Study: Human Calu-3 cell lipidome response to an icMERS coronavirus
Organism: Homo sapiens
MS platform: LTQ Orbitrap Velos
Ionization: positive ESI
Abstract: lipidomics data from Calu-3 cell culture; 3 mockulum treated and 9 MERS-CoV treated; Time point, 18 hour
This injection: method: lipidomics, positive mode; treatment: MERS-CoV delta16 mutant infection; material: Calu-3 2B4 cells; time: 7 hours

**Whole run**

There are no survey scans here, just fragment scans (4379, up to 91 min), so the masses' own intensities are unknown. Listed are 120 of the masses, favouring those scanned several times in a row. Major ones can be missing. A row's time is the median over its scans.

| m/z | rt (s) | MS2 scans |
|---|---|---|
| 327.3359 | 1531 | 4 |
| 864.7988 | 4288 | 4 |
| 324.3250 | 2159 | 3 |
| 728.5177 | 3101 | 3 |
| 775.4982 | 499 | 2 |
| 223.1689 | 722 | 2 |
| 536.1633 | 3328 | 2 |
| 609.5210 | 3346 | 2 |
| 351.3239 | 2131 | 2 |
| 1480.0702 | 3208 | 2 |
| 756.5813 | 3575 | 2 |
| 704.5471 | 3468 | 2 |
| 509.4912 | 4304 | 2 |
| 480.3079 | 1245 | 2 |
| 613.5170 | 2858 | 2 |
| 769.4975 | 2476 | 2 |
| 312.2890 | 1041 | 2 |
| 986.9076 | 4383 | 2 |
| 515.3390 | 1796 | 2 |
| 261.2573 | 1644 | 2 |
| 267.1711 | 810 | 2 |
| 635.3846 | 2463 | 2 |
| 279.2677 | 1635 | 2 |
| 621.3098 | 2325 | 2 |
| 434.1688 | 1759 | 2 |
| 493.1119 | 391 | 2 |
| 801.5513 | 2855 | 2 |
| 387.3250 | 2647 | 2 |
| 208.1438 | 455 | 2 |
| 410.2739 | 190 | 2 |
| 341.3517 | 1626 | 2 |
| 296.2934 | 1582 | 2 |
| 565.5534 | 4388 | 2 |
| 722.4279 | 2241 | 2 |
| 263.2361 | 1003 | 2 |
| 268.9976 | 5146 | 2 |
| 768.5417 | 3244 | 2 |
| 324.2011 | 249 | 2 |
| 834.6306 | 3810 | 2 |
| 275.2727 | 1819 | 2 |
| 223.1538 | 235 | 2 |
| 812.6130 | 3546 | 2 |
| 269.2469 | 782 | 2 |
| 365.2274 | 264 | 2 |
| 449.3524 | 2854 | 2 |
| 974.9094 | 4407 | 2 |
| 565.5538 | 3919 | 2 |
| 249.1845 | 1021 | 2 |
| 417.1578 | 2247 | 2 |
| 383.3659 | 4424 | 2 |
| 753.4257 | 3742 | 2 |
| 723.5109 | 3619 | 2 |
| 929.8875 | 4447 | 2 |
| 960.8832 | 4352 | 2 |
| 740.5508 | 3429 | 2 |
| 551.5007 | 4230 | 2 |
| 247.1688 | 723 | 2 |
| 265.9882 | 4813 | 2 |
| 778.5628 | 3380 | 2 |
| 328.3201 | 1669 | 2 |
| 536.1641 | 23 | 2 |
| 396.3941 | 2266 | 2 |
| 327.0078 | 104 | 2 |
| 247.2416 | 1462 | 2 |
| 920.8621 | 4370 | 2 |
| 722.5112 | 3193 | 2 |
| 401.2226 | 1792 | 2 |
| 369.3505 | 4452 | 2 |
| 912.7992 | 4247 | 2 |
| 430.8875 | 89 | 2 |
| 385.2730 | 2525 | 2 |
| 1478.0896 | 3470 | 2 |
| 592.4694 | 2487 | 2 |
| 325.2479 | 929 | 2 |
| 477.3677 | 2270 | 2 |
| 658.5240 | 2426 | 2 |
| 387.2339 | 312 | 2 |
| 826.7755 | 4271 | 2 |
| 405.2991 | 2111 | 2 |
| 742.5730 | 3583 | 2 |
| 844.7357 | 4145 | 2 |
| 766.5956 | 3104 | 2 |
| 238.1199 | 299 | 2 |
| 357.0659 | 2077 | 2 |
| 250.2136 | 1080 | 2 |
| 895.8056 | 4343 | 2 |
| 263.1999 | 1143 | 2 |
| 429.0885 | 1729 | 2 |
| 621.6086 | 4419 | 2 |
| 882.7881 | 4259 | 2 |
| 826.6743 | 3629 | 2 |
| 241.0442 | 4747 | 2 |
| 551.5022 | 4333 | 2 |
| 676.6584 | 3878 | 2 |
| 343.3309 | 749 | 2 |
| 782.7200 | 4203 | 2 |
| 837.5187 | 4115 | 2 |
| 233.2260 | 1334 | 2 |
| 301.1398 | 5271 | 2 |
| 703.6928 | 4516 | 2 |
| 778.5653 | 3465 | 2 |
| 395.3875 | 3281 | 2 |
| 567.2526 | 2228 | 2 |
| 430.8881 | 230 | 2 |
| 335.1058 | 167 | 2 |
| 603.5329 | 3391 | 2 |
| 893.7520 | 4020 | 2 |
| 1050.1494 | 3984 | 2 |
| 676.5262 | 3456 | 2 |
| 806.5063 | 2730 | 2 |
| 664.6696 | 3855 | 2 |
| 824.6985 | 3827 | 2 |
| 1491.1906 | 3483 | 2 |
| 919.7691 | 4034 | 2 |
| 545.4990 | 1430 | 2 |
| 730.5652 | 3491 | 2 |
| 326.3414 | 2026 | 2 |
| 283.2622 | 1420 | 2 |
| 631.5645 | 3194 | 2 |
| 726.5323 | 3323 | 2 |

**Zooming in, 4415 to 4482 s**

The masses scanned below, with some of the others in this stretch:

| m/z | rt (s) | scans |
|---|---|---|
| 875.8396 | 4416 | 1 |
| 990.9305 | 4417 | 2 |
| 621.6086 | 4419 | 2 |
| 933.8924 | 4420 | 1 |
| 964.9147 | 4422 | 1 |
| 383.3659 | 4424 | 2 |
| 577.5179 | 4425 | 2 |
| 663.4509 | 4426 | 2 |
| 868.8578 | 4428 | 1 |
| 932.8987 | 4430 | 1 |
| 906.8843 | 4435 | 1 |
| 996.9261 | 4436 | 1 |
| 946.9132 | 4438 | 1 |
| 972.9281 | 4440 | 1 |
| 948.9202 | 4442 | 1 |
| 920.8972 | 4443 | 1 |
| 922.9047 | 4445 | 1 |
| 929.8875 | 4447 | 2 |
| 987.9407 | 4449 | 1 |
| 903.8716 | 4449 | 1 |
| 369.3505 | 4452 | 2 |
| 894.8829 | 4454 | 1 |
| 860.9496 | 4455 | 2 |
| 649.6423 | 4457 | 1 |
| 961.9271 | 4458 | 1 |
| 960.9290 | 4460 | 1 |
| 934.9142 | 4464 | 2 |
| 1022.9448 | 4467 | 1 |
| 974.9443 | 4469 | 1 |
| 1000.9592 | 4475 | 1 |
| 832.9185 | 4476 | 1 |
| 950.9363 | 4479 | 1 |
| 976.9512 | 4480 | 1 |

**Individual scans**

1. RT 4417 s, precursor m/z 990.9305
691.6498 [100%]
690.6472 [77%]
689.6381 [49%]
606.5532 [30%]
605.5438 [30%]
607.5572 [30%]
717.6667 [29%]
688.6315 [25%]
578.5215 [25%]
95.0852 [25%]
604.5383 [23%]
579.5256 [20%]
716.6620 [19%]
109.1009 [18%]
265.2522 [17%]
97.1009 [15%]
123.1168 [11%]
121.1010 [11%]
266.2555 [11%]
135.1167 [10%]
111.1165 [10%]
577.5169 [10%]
Best ion formula, uncertain: C63H122NO6+. What was isolated is the M+2 isotope of that ion.

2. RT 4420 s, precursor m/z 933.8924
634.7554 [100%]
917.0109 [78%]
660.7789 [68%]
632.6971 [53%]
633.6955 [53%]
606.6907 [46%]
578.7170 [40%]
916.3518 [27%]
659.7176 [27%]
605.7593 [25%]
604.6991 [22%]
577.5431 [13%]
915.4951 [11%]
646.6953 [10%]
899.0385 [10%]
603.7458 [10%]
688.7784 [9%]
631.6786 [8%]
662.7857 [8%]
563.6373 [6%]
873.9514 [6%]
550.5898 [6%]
Best ion formula, uncertain: C59H117N2O5+. A better scan would help confirm this.

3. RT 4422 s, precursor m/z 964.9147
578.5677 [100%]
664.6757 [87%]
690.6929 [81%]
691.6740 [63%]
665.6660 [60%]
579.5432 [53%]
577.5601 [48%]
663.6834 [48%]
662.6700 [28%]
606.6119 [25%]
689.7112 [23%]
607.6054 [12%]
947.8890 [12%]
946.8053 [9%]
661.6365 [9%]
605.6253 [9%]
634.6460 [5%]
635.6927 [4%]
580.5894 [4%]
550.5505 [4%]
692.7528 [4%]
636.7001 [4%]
Best ion formula, uncertain: C61H120NO6+. What was isolated is the M+2 isotope of that ion.

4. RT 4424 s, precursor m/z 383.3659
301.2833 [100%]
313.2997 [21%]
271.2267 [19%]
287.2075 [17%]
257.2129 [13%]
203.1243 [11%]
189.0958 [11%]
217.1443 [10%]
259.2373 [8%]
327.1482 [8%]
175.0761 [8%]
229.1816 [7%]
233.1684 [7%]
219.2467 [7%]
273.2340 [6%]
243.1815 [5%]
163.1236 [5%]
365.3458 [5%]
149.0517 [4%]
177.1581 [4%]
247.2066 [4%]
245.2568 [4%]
Ion formula C28H47+; adduct and structure open. A better scan would help confirm this. Some main peaks are unassigned, so the spectrum may be mixed.

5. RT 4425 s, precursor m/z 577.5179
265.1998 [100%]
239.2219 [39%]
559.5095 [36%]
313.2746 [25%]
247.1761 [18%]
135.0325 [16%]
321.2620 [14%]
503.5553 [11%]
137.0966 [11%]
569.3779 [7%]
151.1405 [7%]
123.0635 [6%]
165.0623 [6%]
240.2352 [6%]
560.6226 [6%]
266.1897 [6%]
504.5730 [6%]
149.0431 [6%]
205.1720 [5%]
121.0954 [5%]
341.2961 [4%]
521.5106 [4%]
Best ion formula, uncertain: C37H69O4+.

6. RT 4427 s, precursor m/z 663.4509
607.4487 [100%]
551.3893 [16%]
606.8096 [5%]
Ion formula C42H64O4P+; adduct and structure open. A better scan would help confirm this. Some main peaks are unassigned, so the spectrum may be mixed.

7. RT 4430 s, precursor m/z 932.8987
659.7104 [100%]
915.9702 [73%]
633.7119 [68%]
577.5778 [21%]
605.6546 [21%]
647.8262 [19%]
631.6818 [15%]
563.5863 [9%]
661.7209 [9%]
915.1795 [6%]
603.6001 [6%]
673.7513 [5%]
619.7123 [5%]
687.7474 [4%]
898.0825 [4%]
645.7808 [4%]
Best ion formula, uncertain: C60H118NO5+. A better scan would help confirm this.

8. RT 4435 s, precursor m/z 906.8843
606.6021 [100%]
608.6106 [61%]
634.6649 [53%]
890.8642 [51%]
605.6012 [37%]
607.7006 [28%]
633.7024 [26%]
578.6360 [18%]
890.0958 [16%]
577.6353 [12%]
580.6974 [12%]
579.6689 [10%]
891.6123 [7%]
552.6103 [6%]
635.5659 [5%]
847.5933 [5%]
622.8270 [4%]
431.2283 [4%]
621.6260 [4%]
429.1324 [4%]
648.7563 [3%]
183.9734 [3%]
Best ion formula, uncertain: C58H116NO5+. A better scan would help confirm this.

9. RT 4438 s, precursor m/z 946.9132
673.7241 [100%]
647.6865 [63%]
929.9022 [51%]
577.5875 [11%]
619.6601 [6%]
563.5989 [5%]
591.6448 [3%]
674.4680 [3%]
Best ion formula, uncertain: C61H120NO5+.

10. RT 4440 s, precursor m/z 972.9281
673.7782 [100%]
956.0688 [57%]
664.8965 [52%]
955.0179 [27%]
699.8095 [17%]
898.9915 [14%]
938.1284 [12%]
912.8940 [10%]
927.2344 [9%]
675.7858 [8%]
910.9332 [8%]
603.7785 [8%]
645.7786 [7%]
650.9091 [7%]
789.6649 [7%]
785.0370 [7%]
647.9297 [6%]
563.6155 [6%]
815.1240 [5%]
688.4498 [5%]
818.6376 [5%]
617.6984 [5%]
Best ion formula, uncertain: C63H122NO5+. A better scan would help confirm this.

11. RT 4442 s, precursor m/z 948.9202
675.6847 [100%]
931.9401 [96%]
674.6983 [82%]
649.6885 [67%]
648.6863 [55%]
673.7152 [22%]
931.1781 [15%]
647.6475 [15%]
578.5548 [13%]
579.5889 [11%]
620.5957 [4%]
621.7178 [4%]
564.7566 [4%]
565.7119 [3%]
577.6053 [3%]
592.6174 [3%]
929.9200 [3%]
Best ion formula, uncertain: C61H120NO5+. What was isolated is the M+2 isotope of that ion.

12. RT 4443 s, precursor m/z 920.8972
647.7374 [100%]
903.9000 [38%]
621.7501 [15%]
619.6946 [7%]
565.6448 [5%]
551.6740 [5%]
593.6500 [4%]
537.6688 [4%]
Best ion formula, uncertain: C59H118NO5+. A better scan would help confirm this.

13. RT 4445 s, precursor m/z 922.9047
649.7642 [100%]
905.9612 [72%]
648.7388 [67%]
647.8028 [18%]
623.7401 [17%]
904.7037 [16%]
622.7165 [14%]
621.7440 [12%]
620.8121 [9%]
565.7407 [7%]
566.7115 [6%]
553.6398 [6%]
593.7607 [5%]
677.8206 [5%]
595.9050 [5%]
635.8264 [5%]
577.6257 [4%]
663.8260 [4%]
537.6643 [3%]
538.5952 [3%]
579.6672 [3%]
Best ion formula, uncertain: C59H118NO5+. What was isolated is the M+2 isotope of that ion.

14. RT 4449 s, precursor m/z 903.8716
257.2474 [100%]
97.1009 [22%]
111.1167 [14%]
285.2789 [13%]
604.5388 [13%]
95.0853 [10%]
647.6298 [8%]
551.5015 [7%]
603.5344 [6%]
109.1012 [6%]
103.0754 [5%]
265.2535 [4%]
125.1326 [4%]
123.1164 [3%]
Best ion formula, uncertain: C59H115O5+.
Assigned peaks:
551.5015 = C35H67O4+
285.2789 = C18H37O2+
257.2474 = C16H33O2+
125.1326 = C9H17+
111.1167 = C8H15+
109.1012 = C8H13+
103.0754 = C5H11O2+
97.1009 = C7H13+
95.0853 = C7H11+

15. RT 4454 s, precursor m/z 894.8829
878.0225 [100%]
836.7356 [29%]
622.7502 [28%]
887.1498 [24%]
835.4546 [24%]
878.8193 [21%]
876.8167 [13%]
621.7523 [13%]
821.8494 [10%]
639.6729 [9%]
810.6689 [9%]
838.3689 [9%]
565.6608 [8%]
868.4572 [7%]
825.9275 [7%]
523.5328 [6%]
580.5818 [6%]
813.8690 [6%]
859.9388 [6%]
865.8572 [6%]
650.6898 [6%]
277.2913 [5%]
Best ion formula, uncertain: C57H116NO5+. A better scan would help confirm this. Some main peaks are unassigned, so the spectrum may be mixed.

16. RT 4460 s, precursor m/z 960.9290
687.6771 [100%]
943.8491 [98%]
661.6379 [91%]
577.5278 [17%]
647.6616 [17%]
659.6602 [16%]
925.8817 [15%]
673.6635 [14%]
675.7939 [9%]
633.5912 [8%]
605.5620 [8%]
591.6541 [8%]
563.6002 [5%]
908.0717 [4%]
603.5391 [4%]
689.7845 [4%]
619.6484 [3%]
Best ion formula, uncertain: C62H122NO5+.

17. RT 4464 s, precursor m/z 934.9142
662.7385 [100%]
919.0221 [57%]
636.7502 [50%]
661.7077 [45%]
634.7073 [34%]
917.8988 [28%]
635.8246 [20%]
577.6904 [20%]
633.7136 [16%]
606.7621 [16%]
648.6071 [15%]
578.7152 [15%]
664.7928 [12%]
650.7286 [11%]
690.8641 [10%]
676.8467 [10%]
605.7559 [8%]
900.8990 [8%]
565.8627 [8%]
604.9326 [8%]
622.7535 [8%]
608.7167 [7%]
Best ion formula, uncertain: C60H120NO5+. A better scan would help confirm this.

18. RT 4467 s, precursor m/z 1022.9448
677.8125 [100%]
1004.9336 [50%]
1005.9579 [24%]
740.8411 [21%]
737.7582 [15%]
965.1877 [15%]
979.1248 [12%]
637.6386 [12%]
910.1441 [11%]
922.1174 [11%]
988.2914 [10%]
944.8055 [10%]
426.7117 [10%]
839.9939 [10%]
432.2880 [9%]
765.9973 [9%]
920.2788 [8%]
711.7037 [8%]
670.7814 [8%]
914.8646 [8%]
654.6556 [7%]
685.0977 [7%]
Best ion formula, uncertain: C67H124NO5+.

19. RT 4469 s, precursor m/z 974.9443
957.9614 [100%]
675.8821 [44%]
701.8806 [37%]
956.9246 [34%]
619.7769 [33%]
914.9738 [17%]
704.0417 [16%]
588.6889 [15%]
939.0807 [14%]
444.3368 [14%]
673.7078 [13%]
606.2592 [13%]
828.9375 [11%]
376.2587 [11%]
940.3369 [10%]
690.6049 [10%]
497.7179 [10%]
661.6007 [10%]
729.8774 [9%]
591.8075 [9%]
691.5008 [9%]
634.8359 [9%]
Best ion formula, uncertain: C63H124NO5+.

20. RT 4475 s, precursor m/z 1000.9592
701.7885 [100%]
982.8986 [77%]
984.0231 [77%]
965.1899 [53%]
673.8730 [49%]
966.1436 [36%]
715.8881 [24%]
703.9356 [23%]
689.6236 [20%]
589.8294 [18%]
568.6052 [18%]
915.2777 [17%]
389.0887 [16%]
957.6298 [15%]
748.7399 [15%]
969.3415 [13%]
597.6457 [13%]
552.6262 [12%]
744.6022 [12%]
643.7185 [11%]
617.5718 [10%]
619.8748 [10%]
Best ion formula, uncertain: C65H126NO5+. A better scan would help confirm this.

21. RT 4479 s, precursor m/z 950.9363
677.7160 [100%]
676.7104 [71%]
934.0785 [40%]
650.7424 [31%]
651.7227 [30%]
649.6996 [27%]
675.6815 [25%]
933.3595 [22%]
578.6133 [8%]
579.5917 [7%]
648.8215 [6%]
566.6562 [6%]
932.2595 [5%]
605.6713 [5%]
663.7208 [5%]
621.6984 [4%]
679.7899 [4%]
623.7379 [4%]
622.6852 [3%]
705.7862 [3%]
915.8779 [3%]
Best ion formula, uncertain: C61H122NO5+. What was isolated is the M+2 isotope of that ion.

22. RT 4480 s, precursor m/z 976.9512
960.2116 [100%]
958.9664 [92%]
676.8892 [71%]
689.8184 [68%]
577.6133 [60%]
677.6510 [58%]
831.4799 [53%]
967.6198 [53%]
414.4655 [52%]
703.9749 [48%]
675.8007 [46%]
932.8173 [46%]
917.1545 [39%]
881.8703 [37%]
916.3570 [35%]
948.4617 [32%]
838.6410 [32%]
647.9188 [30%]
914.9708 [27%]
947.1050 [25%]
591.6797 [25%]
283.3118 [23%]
Best ion formula, uncertain: C63H124NO5+. What was isolated is the M+2 isotope of that ion.

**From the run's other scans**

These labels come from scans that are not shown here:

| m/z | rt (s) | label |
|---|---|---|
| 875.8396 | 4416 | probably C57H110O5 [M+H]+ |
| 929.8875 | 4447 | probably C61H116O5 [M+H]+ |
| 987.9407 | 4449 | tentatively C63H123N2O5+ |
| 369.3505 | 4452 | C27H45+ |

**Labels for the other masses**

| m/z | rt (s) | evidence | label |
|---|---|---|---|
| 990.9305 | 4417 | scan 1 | perhaps an isotope peak of C63H122NO6+ |
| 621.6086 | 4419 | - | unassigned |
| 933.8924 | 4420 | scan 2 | tentatively C59H117N2O5+ |
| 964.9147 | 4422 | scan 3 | perhaps an isotope peak of C61H120NO6+ |
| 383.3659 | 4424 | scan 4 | probably C28H47+ (the spectrum may be mixed) |
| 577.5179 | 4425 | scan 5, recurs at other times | tentatively C37H69O4+ (perhaps background, or a peak's tail) |
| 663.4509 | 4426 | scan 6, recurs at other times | probably C42H64O4P+ (the spectrum may be mixed) (perhaps background, or a peak's tail) |
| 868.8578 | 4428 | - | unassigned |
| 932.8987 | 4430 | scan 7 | tentatively C60H118NO5+ |
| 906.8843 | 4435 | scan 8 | tentatively C58H116NO5+ |
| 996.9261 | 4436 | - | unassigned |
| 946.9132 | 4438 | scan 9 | tentatively C61H120NO5+ |
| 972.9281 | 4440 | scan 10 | tentatively C63H122NO5+ |
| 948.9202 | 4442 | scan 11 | perhaps an isotope peak of C61H120NO5+ |
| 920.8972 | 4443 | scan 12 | tentatively C59H118NO5+ |
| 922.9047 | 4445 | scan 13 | perhaps an isotope peak of C59H118NO5+ |
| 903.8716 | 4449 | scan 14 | tentatively C59H115O5+ |
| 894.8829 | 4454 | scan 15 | tentatively C57H116NO5+ (the spectrum may be mixed) |
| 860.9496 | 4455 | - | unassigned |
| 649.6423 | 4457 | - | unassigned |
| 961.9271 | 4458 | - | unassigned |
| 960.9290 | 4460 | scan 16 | tentatively C62H122NO5+ |
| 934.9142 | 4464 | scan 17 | tentatively C60H120NO5+ |
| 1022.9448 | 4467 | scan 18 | tentatively C67H124NO5+ |
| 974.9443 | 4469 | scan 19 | tentatively C63H124NO5+ |
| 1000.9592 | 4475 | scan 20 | tentatively C65H126NO5+ |
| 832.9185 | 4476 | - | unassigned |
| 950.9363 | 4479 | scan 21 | perhaps an isotope peak of C61H122NO5+ |
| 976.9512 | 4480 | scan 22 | perhaps an isotope peak of C63H124NO5+ |